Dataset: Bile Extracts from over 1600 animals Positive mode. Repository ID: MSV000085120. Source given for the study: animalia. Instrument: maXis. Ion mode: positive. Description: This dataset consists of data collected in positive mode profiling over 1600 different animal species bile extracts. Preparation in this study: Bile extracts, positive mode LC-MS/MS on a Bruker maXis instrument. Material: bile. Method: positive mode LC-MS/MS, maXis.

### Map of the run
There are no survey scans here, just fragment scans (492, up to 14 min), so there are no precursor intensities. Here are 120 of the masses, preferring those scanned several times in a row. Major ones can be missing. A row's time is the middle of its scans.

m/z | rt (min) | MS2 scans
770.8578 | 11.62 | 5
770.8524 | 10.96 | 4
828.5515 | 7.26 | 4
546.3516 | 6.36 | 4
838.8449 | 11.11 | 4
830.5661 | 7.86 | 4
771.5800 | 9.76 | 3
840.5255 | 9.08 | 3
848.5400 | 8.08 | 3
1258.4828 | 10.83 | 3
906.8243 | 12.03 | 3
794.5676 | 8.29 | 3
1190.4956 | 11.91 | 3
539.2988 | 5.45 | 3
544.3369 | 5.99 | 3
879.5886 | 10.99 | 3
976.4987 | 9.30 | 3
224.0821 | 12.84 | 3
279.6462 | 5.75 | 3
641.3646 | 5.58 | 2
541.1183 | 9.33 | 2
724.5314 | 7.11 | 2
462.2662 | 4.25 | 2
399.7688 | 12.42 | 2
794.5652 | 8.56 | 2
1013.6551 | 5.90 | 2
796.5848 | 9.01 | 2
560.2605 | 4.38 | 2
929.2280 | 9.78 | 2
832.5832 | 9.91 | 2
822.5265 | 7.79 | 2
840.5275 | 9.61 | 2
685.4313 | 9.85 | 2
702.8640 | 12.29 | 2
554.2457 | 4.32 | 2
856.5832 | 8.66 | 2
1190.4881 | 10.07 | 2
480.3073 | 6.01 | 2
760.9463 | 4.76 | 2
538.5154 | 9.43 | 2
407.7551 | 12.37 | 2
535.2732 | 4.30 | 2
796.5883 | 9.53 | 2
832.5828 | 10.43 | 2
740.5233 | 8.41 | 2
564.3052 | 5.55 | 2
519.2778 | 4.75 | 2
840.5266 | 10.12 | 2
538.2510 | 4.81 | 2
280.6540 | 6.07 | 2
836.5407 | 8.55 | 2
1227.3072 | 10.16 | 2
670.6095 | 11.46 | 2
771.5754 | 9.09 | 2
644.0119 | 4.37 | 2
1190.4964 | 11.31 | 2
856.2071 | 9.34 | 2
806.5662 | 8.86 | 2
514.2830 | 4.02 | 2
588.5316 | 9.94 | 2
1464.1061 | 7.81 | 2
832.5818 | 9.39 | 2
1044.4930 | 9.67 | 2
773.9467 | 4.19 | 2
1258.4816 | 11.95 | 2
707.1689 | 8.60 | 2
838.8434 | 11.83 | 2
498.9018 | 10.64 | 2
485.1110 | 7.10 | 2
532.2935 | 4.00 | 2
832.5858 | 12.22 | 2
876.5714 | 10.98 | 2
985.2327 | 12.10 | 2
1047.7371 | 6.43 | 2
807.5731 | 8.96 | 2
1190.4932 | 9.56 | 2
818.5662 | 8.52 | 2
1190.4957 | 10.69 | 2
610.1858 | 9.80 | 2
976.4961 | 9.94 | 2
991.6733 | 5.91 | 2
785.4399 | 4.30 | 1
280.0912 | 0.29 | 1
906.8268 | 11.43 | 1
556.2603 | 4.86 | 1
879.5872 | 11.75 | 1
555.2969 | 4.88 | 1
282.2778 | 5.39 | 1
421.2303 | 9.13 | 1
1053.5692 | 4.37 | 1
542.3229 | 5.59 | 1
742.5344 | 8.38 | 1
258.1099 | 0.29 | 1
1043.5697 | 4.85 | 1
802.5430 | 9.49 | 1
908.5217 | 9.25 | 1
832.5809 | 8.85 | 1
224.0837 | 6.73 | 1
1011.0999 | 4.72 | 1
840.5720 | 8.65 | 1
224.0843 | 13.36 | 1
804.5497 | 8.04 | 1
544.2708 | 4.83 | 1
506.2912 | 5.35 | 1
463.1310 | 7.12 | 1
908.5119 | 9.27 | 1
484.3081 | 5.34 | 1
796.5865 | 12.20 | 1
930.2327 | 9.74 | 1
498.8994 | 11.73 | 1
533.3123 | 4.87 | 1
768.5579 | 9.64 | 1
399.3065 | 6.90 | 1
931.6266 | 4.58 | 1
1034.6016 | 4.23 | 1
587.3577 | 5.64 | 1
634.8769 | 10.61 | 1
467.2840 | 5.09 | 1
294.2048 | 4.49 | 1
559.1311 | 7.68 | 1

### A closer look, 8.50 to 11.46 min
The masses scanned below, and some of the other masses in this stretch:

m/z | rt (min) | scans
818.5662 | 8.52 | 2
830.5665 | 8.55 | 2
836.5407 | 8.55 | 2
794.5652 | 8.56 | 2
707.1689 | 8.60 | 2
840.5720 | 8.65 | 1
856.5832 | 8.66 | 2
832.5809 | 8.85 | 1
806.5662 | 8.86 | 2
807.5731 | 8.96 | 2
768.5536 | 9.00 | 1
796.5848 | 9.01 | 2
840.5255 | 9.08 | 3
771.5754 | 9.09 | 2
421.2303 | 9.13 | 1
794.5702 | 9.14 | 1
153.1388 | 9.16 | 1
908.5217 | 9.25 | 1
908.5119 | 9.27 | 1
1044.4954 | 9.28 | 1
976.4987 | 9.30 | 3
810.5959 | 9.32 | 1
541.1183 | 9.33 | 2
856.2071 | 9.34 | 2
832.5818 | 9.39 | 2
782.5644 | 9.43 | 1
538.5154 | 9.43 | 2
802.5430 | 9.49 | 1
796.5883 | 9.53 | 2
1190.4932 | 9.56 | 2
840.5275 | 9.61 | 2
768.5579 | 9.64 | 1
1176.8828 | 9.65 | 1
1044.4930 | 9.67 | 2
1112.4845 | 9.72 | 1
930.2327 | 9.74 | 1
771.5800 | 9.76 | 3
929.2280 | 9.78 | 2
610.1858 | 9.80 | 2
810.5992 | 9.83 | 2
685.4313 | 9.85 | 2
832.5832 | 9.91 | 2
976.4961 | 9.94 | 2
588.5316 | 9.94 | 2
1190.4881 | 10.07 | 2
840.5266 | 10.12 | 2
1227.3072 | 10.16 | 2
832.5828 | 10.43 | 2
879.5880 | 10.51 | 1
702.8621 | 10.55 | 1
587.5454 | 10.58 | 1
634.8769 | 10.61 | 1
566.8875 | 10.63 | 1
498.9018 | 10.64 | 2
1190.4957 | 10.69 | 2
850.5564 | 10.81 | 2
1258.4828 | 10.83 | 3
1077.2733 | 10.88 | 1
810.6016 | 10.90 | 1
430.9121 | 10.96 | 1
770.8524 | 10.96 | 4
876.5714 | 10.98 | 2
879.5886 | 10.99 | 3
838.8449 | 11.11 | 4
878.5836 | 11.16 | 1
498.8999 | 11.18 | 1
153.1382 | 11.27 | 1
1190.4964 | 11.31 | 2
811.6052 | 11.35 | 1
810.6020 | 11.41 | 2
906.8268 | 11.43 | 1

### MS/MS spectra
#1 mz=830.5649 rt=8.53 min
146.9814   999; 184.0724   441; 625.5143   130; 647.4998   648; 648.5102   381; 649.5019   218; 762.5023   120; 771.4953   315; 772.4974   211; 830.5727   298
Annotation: Lipid PC 38:5 (C46H82NO8P, [M+Na]+); chains and positions are not fixed. Estimated probability 0.91.
Peaks:
762.5023: C41H74NNaO8P+ (C5H8 lost)
771.4953: C43H73NaO8P+ (C3H9N lost)
830.5727: C46H82NNaO8P+ precursor

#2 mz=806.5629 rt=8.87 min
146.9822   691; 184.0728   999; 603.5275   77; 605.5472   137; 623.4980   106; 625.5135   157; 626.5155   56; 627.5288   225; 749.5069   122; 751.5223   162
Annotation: C46H81NO8P+; most likely C46H80NO8P as [M+H]+. No structure assigned. Estimated probability 0.91.
Peaks:
184.0728: C5H15NO4P+
749.5069: C43H74O8P+ (C3H7N lost)
751.5223: C43H76O8P+ (C3H5N lost)

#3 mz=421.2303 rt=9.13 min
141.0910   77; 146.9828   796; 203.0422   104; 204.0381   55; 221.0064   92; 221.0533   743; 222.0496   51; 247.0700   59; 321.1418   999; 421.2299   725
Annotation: C18H39NaO7P+; most likely C18H39O7P as [M+Na]+. No structure assigned. Estimated probability 0.99.
Peaks:
141.0910: C8H13O2+
203.0422: C6H13NaO4P+
247.0700: C8H17NaO5P+
321.1418: C12H27NaO6P+
421.2299: C18H39NaO7P+ precursor
Structure candidates for C18H39O7P [M+Na]+, most likely first:
17% Tri(butoxyethyl)phosphate, CCCCOCCOP(=O)(OCCOCCCC)OCCOCCCC
83% none of these

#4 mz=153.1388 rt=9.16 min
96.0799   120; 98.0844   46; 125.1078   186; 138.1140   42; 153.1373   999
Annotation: Composition C9H17N2+; not identified further. Estimated probability 0.92.
Peaks:
96.0799: C6H10N+ (C3H7N lost)
125.1078: C7H13N2+ (C2H4 lost)
153.1373: C9H17N2+ precursor

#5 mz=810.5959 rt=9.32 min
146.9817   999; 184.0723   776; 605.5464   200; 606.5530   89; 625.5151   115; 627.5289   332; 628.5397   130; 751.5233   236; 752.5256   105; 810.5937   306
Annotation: Composition C44H86NNaO8P+; not identified further. Estimated probability 0.95.
Peaks:
751.5233: C41H77NaO8P+ (C3H9N lost)
810.5937: C44H86NNaO8P+ precursor

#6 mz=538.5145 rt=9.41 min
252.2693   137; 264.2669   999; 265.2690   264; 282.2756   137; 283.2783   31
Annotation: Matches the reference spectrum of Cer 18:1;O2/16:0: C34H67NO3, ion [M+H]+. Double-bond positions are not determined.
Peaks:
252.2693: C17H34N+
264.2669: C18H34N+

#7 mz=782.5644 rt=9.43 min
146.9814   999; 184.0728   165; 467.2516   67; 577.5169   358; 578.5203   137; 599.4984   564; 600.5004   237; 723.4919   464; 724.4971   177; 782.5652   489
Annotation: Composition C42H82NNaO8P+; not identified further. Estimated probability 1.00. Class: Glycerophospholipids.
Peaks:
467.2516: C23H41NaO6P+
723.4919: C39H73NaO8P+ (C3H9N lost)
782.5652: C42H82NNaO8P+ precursor

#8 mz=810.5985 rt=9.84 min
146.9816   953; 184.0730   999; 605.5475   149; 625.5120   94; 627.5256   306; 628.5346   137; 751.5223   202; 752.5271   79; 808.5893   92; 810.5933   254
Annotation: Composition C44H86NNaO8P+; not identified further. Estimated probability 0.95.
Peaks:
628.5346: C35H76NNaO4P+
751.5223: C41H77NaO8P+ (C3H9N lost)

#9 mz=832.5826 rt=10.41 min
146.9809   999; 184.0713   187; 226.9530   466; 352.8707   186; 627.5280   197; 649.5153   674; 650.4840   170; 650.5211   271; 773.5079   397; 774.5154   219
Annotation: Tentative composition C48H83NO8P+. Estimated probability 0.76.
Peaks:
184.0713: C5H15NO4P+
650.4840: C38H69NO5P+
773.5079: C45H74O8P+ (C3H9N lost)

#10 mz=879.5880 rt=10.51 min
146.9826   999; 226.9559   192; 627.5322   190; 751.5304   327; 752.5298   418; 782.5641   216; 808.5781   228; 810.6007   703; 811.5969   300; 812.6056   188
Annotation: No confident formula. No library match.

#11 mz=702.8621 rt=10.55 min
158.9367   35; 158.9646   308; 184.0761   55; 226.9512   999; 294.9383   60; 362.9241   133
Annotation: Likely salt cluster ion. This scan alone may not settle the call. Estimated probability 0.71.

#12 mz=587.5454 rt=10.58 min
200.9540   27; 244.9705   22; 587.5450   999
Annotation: Likely inorganic or metal-containing ion. This scan alone may not settle the call. Estimated probability 0.78.

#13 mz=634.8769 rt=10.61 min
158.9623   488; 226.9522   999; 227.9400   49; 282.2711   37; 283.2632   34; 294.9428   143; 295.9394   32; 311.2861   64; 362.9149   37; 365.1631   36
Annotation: Likely salt cluster ion. Estimated probability 0.80.

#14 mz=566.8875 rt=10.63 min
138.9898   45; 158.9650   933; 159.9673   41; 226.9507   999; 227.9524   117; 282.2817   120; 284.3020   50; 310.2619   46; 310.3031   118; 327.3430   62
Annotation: Likely salt cluster ion. Estimated probability 0.80.

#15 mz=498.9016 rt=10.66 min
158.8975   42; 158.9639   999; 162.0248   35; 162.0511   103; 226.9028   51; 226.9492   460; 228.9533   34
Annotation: Likely salt cluster ion. Estimated probability 0.80.

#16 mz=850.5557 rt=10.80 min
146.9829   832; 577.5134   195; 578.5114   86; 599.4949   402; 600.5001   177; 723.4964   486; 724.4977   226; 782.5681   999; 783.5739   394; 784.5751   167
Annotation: Tentative composition C45H82NNaO10P+. This ion alone may not settle the call. Estimated probability 0.53.

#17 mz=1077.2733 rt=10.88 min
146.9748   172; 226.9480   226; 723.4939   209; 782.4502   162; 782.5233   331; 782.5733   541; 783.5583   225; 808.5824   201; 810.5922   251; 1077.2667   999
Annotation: Likely siloxane background ion. This scan alone may not settle the call. Estimated probability 0.89.

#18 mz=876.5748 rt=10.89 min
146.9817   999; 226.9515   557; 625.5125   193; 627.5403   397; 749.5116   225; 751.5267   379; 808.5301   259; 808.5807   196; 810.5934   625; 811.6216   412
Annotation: Tentative composition C47H84NNaO10P+. This ion alone may not settle the call. Estimated probability 0.51.

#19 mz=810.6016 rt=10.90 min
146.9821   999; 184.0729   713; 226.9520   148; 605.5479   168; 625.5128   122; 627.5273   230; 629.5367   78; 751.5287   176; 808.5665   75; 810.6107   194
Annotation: Composition C46H85NO8P+; not identified further. Estimated probability 0.96.
Peaks:
184.0729: C5H15NO4P+
605.5479: C39H73O4+
751.5287: C43H76O8P+ (C3H9N lost)

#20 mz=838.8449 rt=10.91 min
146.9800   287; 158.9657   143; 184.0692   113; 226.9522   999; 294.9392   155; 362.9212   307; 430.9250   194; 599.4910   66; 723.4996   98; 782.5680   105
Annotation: Reads as salt cluster ion (C12H8O20F6Na11+). This scan alone may not settle the call. Estimated probability 0.75.

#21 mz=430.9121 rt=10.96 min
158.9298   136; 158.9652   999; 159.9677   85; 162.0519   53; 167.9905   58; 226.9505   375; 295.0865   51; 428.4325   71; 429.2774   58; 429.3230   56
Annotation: Likely salt cluster ion. Estimated probability 0.80.

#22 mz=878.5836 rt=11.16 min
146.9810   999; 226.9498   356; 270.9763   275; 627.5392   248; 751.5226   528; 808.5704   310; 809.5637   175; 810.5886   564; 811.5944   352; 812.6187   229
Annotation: Tentative composition C47H86NNaO10P+. This ion alone may not settle the call. Estimated probability 0.67.

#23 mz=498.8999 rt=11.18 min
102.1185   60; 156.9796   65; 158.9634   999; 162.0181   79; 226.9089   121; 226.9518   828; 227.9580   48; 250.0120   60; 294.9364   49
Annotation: Likely salt cluster ion. Estimated probability 0.80.

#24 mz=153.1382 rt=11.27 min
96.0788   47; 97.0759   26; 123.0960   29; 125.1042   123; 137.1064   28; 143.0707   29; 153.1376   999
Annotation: Composition C9H17N2+; not identified further.

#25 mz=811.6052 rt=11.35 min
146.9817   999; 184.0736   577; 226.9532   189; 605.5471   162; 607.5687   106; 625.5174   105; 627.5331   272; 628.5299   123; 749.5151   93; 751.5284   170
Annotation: Tentative composition C46H85NO8P+. What was isolated is the M+1 isotope of that ion. Estimated probability 0.61.

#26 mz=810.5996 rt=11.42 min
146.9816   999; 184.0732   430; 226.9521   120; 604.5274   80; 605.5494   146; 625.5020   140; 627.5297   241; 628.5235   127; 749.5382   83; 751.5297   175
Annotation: Tentative composition C46H85NO8P+.

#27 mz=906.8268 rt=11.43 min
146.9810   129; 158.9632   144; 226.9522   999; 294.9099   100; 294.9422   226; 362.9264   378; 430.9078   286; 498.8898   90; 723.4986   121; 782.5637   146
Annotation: Likely salt cluster ion. This scan alone may not settle the call. Estimated probability 0.88.

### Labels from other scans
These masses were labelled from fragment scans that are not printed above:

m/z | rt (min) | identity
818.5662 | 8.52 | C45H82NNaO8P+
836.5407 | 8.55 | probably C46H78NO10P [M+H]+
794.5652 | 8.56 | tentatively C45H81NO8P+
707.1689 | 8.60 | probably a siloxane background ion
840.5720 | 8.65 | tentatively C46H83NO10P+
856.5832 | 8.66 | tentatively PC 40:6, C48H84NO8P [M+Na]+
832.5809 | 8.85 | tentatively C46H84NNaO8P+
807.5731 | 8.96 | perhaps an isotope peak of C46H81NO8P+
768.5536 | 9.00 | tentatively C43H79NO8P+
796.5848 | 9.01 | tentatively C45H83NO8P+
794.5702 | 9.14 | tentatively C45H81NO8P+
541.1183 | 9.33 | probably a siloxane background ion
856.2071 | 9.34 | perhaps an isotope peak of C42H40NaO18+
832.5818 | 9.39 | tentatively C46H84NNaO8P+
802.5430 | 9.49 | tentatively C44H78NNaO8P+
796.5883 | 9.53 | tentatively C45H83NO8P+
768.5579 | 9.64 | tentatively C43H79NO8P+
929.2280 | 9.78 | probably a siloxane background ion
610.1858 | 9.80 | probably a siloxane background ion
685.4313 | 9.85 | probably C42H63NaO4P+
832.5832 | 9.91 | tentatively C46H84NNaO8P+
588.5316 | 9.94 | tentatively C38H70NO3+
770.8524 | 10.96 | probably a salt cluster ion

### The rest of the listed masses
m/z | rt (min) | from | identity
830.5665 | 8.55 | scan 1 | PC 38:5, C46H82NO8P [M+Na]+
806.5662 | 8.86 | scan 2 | probably C46H80NO8P [M+H]+
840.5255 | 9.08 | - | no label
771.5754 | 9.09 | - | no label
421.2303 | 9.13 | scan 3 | probably C18H39O7P [M+Na]+
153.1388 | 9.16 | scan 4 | C9H17N2+
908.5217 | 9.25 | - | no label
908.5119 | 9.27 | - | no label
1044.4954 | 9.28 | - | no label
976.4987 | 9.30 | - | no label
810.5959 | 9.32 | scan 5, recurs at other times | C44H86NNaO8P+ (perhaps background, or a peak's tail)
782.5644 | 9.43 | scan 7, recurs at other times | C42H82NNaO8P+ (perhaps background, or a peak's tail)
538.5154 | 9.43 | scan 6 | putatively Cer 18:1;O2/16:0, C34H67NO3 [M+H]+
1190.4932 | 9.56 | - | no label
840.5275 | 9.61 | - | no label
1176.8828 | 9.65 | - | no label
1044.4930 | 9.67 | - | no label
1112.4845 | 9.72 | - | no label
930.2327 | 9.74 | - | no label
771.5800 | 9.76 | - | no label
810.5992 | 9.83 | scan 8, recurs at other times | C44H86NNaO8P+ (perhaps background, or a peak's tail)
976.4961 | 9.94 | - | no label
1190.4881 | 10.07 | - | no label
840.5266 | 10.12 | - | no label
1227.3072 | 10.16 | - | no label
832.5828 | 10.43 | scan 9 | tentatively C48H83NO8P+
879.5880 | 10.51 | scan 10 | no label
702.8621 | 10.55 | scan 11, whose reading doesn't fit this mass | no label
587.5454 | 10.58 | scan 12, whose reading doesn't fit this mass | no label
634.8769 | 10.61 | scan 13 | probably a salt cluster ion
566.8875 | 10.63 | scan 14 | probably a salt cluster ion
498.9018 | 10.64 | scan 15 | probably a salt cluster ion
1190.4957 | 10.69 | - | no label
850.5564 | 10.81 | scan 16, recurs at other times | tentatively C45H82NNaO10P+ (perhaps background, or a peak's tail)
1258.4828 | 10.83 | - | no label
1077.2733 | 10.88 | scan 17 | probably a siloxane background ion
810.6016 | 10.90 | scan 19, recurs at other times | C46H85NO8P+ (perhaps background, or a peak's tail)
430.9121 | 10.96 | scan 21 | probably a salt cluster ion
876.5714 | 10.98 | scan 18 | tentatively C47H84NNaO10P+
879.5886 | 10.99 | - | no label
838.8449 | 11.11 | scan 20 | probably a salt cluster ion
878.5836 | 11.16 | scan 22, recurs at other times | tentatively C47H86NNaO10P+ (perhaps background, or a peak's tail)
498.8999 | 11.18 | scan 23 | probably a salt cluster ion
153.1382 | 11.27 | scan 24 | probably C9H17N2+
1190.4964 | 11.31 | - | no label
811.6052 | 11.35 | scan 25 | perhaps an isotope peak of C46H85NO8P+
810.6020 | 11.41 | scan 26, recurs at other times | tentatively C46H85NO8P+ (perhaps background, or a peak's tail)
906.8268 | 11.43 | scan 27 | probably a salt cluster ion